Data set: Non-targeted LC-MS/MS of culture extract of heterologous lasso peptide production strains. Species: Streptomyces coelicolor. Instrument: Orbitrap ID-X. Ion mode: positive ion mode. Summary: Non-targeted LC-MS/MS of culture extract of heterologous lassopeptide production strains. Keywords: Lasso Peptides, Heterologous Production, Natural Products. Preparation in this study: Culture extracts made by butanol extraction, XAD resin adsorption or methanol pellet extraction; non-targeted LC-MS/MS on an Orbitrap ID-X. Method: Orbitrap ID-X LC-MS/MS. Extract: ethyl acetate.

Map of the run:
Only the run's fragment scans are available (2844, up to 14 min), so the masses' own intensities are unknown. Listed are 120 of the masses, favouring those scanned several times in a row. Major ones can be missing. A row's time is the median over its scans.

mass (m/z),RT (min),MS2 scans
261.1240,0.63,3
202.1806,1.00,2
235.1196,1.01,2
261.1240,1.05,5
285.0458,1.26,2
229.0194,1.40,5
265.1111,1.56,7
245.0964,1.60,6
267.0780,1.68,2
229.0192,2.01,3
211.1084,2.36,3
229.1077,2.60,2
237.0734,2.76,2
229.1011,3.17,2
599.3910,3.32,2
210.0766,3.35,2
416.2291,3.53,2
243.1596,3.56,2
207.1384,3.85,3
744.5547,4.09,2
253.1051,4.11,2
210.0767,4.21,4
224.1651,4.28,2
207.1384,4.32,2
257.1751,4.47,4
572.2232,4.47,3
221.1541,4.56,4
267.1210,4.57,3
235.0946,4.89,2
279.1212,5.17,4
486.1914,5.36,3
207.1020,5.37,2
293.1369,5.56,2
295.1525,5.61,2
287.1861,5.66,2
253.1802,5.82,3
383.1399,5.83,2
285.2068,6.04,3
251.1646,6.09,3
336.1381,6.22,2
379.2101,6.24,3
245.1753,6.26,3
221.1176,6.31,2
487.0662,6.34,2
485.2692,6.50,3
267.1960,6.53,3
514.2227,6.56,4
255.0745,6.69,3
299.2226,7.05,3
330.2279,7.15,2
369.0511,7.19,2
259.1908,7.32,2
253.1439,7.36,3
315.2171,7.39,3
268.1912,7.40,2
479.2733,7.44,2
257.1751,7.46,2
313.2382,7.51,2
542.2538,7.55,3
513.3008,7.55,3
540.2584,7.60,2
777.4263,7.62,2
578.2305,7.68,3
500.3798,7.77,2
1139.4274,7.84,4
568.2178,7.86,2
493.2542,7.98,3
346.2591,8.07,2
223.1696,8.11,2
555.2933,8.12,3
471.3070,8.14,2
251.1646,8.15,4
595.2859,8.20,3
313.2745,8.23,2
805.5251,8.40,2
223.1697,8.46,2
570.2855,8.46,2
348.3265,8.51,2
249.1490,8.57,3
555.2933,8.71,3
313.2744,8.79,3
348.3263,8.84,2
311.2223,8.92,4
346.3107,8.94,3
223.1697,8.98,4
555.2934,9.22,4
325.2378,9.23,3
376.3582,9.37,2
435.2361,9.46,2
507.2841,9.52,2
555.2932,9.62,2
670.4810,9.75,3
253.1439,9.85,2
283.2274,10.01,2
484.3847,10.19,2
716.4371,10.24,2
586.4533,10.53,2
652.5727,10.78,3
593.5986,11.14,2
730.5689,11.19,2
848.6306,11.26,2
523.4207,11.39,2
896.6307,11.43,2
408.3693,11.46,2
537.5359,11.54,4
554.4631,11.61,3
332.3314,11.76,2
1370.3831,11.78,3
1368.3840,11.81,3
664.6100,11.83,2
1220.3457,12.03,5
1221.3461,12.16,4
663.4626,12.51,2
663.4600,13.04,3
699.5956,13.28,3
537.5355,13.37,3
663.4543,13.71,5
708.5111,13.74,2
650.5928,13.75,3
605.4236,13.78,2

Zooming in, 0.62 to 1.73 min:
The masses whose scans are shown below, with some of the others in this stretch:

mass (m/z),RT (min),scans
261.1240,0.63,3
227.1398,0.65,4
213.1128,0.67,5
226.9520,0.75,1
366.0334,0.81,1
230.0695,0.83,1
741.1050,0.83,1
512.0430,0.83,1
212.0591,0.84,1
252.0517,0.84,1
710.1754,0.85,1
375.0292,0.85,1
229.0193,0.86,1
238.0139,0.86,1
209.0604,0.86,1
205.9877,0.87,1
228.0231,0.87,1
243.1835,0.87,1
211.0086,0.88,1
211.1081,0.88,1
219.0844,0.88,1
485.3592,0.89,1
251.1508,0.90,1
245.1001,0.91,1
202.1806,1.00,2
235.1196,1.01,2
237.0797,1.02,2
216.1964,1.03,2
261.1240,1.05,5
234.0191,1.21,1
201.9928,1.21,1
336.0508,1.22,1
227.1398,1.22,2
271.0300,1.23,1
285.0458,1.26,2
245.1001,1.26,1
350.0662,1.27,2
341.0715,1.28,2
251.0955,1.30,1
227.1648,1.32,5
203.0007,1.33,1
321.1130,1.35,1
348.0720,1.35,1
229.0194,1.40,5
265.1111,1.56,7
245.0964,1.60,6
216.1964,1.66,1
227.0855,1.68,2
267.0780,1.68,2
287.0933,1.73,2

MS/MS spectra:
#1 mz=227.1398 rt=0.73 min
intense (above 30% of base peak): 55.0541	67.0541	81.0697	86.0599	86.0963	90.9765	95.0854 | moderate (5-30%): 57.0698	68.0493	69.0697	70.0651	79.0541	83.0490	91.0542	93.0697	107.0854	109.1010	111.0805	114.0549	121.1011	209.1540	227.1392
Best ion formula, uncertain: C11H19N2O3+. Confidence 0.64.
Peak formulas, by exact mass:
227.1392 = C11H19N2O3+ (precursor)
121.1011 = C9H13+
114.0549 = C5H8NO2+
111.0805 = C7H11O+
109.1010 = C8H13+
107.0854 = C8H11+
95.0854 = C7H11+
93.0697 = C7H9+
91.0542 = C7H7+
86.0963 = C5H12N+
86.0599 = C4H8NO+
83.0490 = C5H7O+
81.0697 = C6H9+
79.0541 = C6H7+
70.0651 = C4H8N+
69.0697 = C5H9+
68.0493 = C4H6N+
67.0541 = C5H7+
57.0698 = C4H9+
55.0541 = C4H7+

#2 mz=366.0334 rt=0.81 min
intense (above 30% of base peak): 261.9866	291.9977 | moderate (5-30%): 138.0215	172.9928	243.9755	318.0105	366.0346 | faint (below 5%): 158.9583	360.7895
No formula scored well. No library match.

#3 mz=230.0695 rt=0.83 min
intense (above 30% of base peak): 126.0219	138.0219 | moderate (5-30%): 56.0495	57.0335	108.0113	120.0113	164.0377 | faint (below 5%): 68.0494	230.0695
Neutral formula C6H15NO6S ([M+H]+); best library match TES, SMILES O=S(=O)(O)CCNC(CO)(CO)CO. (Organic sulfonic acids and derivatives).
Peak formulas, by exact mass:
230.0695 = C6H16NO6S+ (precursor)
164.0377 = C5H10NO3S+
138.0219 = C3H8NO3S+ (loss of C3H8O3)
126.0219 = C2H8NO3S+
120.0113 = C3H6NO2S+
108.0113 = C2H6NO2S+
57.0335 = C3H5O+
56.0495 = C3H6N+

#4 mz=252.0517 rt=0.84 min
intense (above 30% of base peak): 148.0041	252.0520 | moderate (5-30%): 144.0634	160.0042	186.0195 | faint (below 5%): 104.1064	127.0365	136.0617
Elutes with scan 3, and together they fit one molecule, C6H15NO6S, as [M+H]+ there and [M+Na]+ here. [M+Na]+ of C6H15NO6S; best candidate, uncertain: TES, O=S(=O)(O)CCNC(CO)(CO)CO. Confidence 0.54. Likely class: Organic sulfonic acids and derivatives.
Peak formulas, by exact mass:
252.0520 = C6H15NNaO6S+ (precursor)
160.0042 = C3H7NNaO3S+ (loss of C3H8O3)
148.0041 = C2H7NNaO3S+
144.0634 = C4H11NNaO3+
127.0365 = C4H8NaO3+
Structure candidates for C6H15NO6S [M+Na]+, most likely first:
TES, O=S(=O)(O)CCNC(CO)(CO)CO 0.54
O=S(=O)(O)CCNCC(O)C(O)CO 0.13
O=S(=O)(O)CCNCC(O)(CO)CO (in silico) 0.04
none of these 0.29

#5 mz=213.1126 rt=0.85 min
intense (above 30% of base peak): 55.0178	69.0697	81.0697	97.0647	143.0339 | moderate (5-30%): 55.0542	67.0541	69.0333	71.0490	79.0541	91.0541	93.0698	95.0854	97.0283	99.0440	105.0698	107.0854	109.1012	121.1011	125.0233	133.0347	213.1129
Ion formula C11H17O4+; adduct and structure open. Confidence 1.00.
Peak formulas, by exact mass:
213.1129 = C11H17O4+ (precursor)
143.0339 = C6H7O4+ (loss of C5H10)
125.0233 = C6H5O3+ (loss of C5H12O)
121.1011 = C9H13+ (loss of C2H4O4)
109.1012 = C8H13+
107.0854 = C8H11+
105.0698 = C8H9+
99.0440 = C5H7O2+
97.0647 = C6H9O+
97.0283 = C5H5O2+
95.0854 = C7H11+
93.0698 = C7H9+
91.0541 = C7H7+
81.0697 = C6H9+
79.0541 = C6H7+
71.0490 = C4H7O+
69.0697 = C5H9+
69.0333 = C4H5O+
67.0541 = C5H7+
55.0542 = C4H7+
55.0178 = C3H3O+

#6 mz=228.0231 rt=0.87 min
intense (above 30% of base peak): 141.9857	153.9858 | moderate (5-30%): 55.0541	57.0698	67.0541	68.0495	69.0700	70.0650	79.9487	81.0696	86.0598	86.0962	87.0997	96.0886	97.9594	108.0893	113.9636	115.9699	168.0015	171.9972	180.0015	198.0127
Mass differences fit CH2O to 198.0127, C2H4O2 to 168.0015. No formula scored well. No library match.

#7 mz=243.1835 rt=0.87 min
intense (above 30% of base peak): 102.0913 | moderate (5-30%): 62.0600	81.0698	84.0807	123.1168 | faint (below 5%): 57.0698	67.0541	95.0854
By mass alone: 123.1168 C9H15+, 84.0807 C5H10N+, 81.0698 C6H9+. No formula scored well. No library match.

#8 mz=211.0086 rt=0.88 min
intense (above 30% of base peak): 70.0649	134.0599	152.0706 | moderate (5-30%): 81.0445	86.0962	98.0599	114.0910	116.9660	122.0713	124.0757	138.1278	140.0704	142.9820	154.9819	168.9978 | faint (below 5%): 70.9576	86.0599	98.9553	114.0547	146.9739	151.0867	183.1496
No formula scored well. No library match.

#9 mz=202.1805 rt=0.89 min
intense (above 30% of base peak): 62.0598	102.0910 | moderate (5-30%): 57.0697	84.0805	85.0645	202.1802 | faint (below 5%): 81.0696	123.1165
Putatively 4-Hydroxy-1-(2-hydroxyethyl)-2,2,6,6-tetramethylpiperidine (C11H23NO2, [M+H]+): CC1(C)CC(O)CC(C)(C)N1CCO.
Peak formulas, by exact mass:
202.1802 = C11H24NO2+ (precursor)
123.1165 = C9H15+
102.0910 = C5H12NO+
85.0645 = C5H9O+
84.0805 = C5H10N+ tetrahydropyridinium (piperidine type)
81.0696 = C6H9+
62.0598 = C2H8NO+
57.0697 = C4H9+

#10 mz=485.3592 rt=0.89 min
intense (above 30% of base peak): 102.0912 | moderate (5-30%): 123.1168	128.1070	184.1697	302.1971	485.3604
[M+H]+ of C26H48N2O6, probably CC1(C)CC(OC(=O)CCC(=O)OC2CC(C)(C)N(CCO)C(C)(C)C2)CC(C)(C)N1CCO. Confidence 0.72. Likely class: Piperidines.
Peak formulas, by exact mass:
485.3604 = C26H49N2O6+ (precursor)
302.1971 = C15H28NO5+ (piece *OC(=O)CCC(=O)OC1CC(C)(C)N(CCO)C(C)(C)C1)
184.1697 = C11H22NO+ (piece *C1CC(C)(C)N(CCO)C(C)(C)C1)
128.1070 = C7H14NO+
123.1168 = C9H15+
102.0912 = C5H12NO+
Structure candidates for C26H48N2O6 [M+H]+, most likely first:
CC1(C)CC(OC(=O)CCC(=O)OC2CC(C)(C)N(CCO)C(C)(C)C2)CC(C)(C)N1CCO 0.72
CCON1C(C)(C)CC(OC(=O)CCC(=O)OC2CC(C)(C)N(OCC)C(C)(C)C2)CC1(C)C 0.04
none of these 0.24

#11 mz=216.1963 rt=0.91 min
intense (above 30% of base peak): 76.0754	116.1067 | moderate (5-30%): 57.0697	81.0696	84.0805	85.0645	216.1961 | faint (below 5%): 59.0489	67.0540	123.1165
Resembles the [M+H]+ spectrum of 4-Hydroxy-1-(2-hydroxyethyl)-2,2,6,6-tetramethylpiperidine (CC1(C)CC(O)CC(C)(C)N1CCO, m/z 202.1802); the precursor differs by +CH2. Ion C12H26NO2+, neutral C12H25NO2. Probably one more CH2 (methylated form or homolog); the site is not known. Treat the relationship as a lead only.
Peak formulas, by exact mass:
216.1961 = C12H26NO2+ (precursor)
123.1165 = C9H15+
116.1067 = C6H14NO+
85.0645 = C5H9O+
84.0805 = C5H10N+
81.0696 = C6H9+
76.0754 = C3H10NO+
67.0540 = C5H7+
59.0489 = C3H7O+
57.0697 = C4H9+

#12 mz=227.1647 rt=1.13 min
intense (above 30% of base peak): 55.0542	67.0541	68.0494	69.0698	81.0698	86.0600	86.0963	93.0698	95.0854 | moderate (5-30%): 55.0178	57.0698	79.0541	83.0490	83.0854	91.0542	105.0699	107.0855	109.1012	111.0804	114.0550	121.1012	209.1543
Mass differences fit H2O to 209.1543. By mass alone: 121.1012 C9H13+, 111.0804 C7H11O+, 109.1012 C8H13+, 107.0855 C8H11+, 95.0854 C7H11+, 93.0698 C7H9+, 83.0854 C6H11+, 83.0490 C5H7O+, 81.0698 C6H9+, 79.0541 C6H7+, 69.0698 C5H9+, 67.0541 C5H7+, 57.0698 C4H9+, 55.0542 C4H7+, 55.0178 C3H3O+. No formula scored well. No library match.

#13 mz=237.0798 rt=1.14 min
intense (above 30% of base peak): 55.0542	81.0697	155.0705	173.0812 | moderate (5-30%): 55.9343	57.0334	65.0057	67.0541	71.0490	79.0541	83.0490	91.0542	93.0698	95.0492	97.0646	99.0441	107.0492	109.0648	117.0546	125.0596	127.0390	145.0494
Formula candidates: C9H17O5S+, score 0.84. Top candidate: [M+H]+ of C9H16O5S. If C9H17O5S+: fragment formulas: 173.0812 C8H13O4+, 155.0705 C8H11O3+, 145.0494 C6H9O4+, 127.0390 C6H7O3+, 125.0596 C7H9O2+, 117.0546 C5H9O3+, 109.0648 C7H9O+, 107.0492 C7H7O+, 99.0441 C5H7O2+, 97.0646 C6H9O+, 95.0492 C6H7O+, 93.0698 C7H9+, 91.0542 C7H7+, 83.0490 C5H7O+, 81.0697 C6H9+, 79.0541 C6H7+, 71.0490 C4H7O+, 67.0541 C5H7+, 65.0057 CH5OS+, 57.0334 C3H5O+, 55.0542 C4H7+. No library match.

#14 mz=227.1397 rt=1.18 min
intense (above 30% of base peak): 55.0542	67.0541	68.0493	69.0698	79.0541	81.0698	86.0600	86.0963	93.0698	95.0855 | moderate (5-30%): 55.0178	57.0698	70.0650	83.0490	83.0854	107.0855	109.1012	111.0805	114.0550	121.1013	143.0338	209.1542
Likely formula C11H18N2O3 ([M+H]+, ion C11H19N2O3+). Confidence 0.94. Likely class: Carboxylic acids and derivatives.
Peak formulas, by exact mass:
121.1013 = C9H13+
114.0550 = C5H8NO2+
111.0805 = C7H11O+
109.1012 = C8H13+
107.0855 = C8H11+
95.0855 = C7H11+
93.0698 = C7H9+
86.0963 = C5H12N+
86.0600 = C4H8NO+
83.0854 = C6H11+
83.0490 = C5H7O+
81.0698 = C6H9+
79.0541 = C6H7+
70.0650 = C4H8N+
69.0698 = C5H9+
68.0493 = C4H6N+
67.0541 = C5H7+
57.0698 = C4H9+
55.0542 = C4H7+
55.0178 = C3H3O+
Structure candidates for C11H18N2O3 [M+H]+, most likely first:
CC(C)CC1NC(=O)C2C(O)CCN2C1=O 0.14
none of these 0.86

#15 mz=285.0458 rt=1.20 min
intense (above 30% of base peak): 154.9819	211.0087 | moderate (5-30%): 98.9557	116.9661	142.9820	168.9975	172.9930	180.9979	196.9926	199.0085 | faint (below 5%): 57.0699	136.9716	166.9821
Formula candidates: C8H13O11+, score 0.87. Top candidate: [M+H]+ of C8H12O11. If C8H13O11+: fragments: 211.0087 C5H7O9+, 180.9979 C4H5O8+, 57.0699 C4H9+. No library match.

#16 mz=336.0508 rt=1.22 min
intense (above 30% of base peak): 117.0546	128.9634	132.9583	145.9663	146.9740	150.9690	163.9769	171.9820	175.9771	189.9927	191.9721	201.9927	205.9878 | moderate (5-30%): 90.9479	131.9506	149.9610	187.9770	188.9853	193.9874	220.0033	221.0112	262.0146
Likely inorganic or metal-containing ion. Confidence 0.65.

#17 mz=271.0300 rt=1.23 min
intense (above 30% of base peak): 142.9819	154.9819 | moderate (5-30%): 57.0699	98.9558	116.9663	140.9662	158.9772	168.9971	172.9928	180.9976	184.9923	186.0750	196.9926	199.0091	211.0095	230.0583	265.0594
C7H11O11+ fits the precursor's mass; [M+H]+ of C7H10O11. Structure not assigned.
Peak formulas, by exact mass:
180.9976 = C4H5O8+ (loss of C3H6O3)

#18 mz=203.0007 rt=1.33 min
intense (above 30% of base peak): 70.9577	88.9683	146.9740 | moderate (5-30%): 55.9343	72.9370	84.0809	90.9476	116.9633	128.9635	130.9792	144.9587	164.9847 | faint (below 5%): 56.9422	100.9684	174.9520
Likely inorganic or metal-containing ion. Confidence 0.65.

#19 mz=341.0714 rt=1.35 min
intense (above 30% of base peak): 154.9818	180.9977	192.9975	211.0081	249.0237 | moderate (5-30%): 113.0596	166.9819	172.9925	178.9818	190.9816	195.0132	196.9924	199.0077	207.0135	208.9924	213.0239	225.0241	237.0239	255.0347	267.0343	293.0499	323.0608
Formula only (level 4): ion C11H17O12+; adduct uncertain.
Peak formulas, by exact mass:
323.0608 = C11H15O11+ (loss of H2O)
293.0499 = C10H13O10+ (loss of CH4O2)
267.0343 = C8H11O10+ (loss of C3H6O2)
255.0347 = C7H11O10+ (loss of C4H6O2)
249.0237 = C8H9O9+ (loss of C3H8O3)
237.0239 = C7H9O9+
225.0241 = C6H9O9+
213.0239 = C5H9O9+
211.0081 = C5H7O9+
208.9924 = C5H5O9+
207.0135 = C6H7O8+
195.0132 = C5H7O8+
192.9975 = C5H5O8+
190.9816 = C5H3O8+
180.9977 = C4H5O8+
178.9818 = C4H3O8+
113.0596 = C6H9O2+

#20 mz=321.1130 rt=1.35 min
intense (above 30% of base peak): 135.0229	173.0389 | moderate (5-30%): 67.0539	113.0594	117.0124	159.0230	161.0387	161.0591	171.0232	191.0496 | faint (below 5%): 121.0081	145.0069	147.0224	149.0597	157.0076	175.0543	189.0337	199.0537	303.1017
The ion is best explained as C20H17O4+.
Peak formulas, by exact mass:
161.0591 = C10H9O2+
149.0597 = C9H9O2+
113.0594 = C6H9O2+
67.0539 = C5H7+

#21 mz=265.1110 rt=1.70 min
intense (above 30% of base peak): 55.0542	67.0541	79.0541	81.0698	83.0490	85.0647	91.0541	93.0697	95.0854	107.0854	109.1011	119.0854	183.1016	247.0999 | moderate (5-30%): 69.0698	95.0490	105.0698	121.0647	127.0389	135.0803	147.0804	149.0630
Best ion formula, uncertain: C11H21O5S+. Confidence 0.82.
Peak formulas, by exact mass:
247.0999 = C11H19O4S+ (loss of H2O)
183.1016 = C10H15O3+
149.0630 = C6H13O2S+
147.0804 = C10H11O+
135.0803 = C9H11O+
127.0389 = C6H7O3+
121.0647 = C8H9O+
119.0854 = C9H11+
109.1011 = C8H13+
107.0854 = C8H11+
105.0698 = C8H9+
95.0854 = C7H11+
95.0490 = C6H7O+
93.0697 = C7H9+
91.0541 = C7H7+
85.0647 = C5H9O+
83.0490 = C5H7O+
81.0698 = C6H9+
79.0541 = C6H7+
69.0698 = C5H9+
67.0541 = C5H7+
55.0542 = C4H7+

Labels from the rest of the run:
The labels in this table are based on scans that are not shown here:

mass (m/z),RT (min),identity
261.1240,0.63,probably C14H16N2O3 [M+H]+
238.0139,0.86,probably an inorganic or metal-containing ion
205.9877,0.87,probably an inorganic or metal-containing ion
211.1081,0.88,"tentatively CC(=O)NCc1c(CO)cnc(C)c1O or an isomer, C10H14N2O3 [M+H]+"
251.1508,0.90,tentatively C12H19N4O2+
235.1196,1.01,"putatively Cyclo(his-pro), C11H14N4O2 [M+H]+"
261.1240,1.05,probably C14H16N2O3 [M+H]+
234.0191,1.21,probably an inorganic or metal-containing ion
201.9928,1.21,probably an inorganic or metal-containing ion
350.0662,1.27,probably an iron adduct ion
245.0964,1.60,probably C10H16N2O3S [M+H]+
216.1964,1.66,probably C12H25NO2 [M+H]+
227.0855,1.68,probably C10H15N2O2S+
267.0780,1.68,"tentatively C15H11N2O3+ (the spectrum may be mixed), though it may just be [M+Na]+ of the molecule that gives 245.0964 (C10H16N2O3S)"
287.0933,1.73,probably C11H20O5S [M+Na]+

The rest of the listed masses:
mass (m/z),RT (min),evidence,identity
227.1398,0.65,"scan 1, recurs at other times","tentatively C11H19N2O3+ (perhaps background, or a peak's tail)"
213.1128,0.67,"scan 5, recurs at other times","C11H17O4+ (perhaps background, or a peak's tail)"
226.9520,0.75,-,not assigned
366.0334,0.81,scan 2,not assigned
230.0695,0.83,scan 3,"putatively TES, C6H15NO6S [M+H]+, usually a lab contaminant"
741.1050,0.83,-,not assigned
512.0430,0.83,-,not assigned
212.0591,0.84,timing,"probably [M+H-H2O]+ of the molecule that gives 230.0695 (putatively TES), usually a lab contaminant"
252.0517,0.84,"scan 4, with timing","probably [M+Na]+ of the molecule that gives 230.0695 (putatively TES), usually a lab contaminant"
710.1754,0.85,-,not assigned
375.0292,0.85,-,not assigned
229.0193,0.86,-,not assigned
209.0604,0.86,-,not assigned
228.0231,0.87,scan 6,not assigned
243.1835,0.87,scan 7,not assigned
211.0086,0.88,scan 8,not assigned
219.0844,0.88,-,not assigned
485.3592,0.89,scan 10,"likely CC1(C)CC(OC(=O)CCC(=O)OC2CC(C)(C)N(CCO)C(C)(C)C2)CC(C)(C)N1CCO, C26H48N2O6 [M+H]+, usually a lab contaminant"
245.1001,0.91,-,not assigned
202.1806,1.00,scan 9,"putatively 4-Hydroxy-1-(2-hydroxyethyl)-2,2,6,6-tetramethylpiperidine, C11H23NO2 [M+H]+, usually a lab contaminant"
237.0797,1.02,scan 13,not assigned
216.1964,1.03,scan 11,probably C12H25NO2 [M+H]+
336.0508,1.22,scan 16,probably an inorganic or metal-containing ion
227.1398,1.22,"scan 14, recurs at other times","probably C11H18N2O3 [M+H]+ (perhaps background, or a peak's tail)"
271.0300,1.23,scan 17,probably C7H10O11 [M+H]+
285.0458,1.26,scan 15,not assigned
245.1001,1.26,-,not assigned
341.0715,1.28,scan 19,C11H17O12+
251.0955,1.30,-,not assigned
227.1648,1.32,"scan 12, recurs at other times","not assigned (perhaps background, or a peak's tail)"
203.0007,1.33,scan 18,probably an inorganic or metal-containing ion
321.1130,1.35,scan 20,C20H17O4+
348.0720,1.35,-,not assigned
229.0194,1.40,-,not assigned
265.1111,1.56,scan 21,tentatively C11H21O5S+

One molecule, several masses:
- At 0.83 min, 3 masses probably come from one molecule, putatively TES (C6H15NO6S), usually a lab contaminant: 230.0695 [M+H]+, 252.0517 [M+Na]+ and 212.0591 [M+H-H2O]+.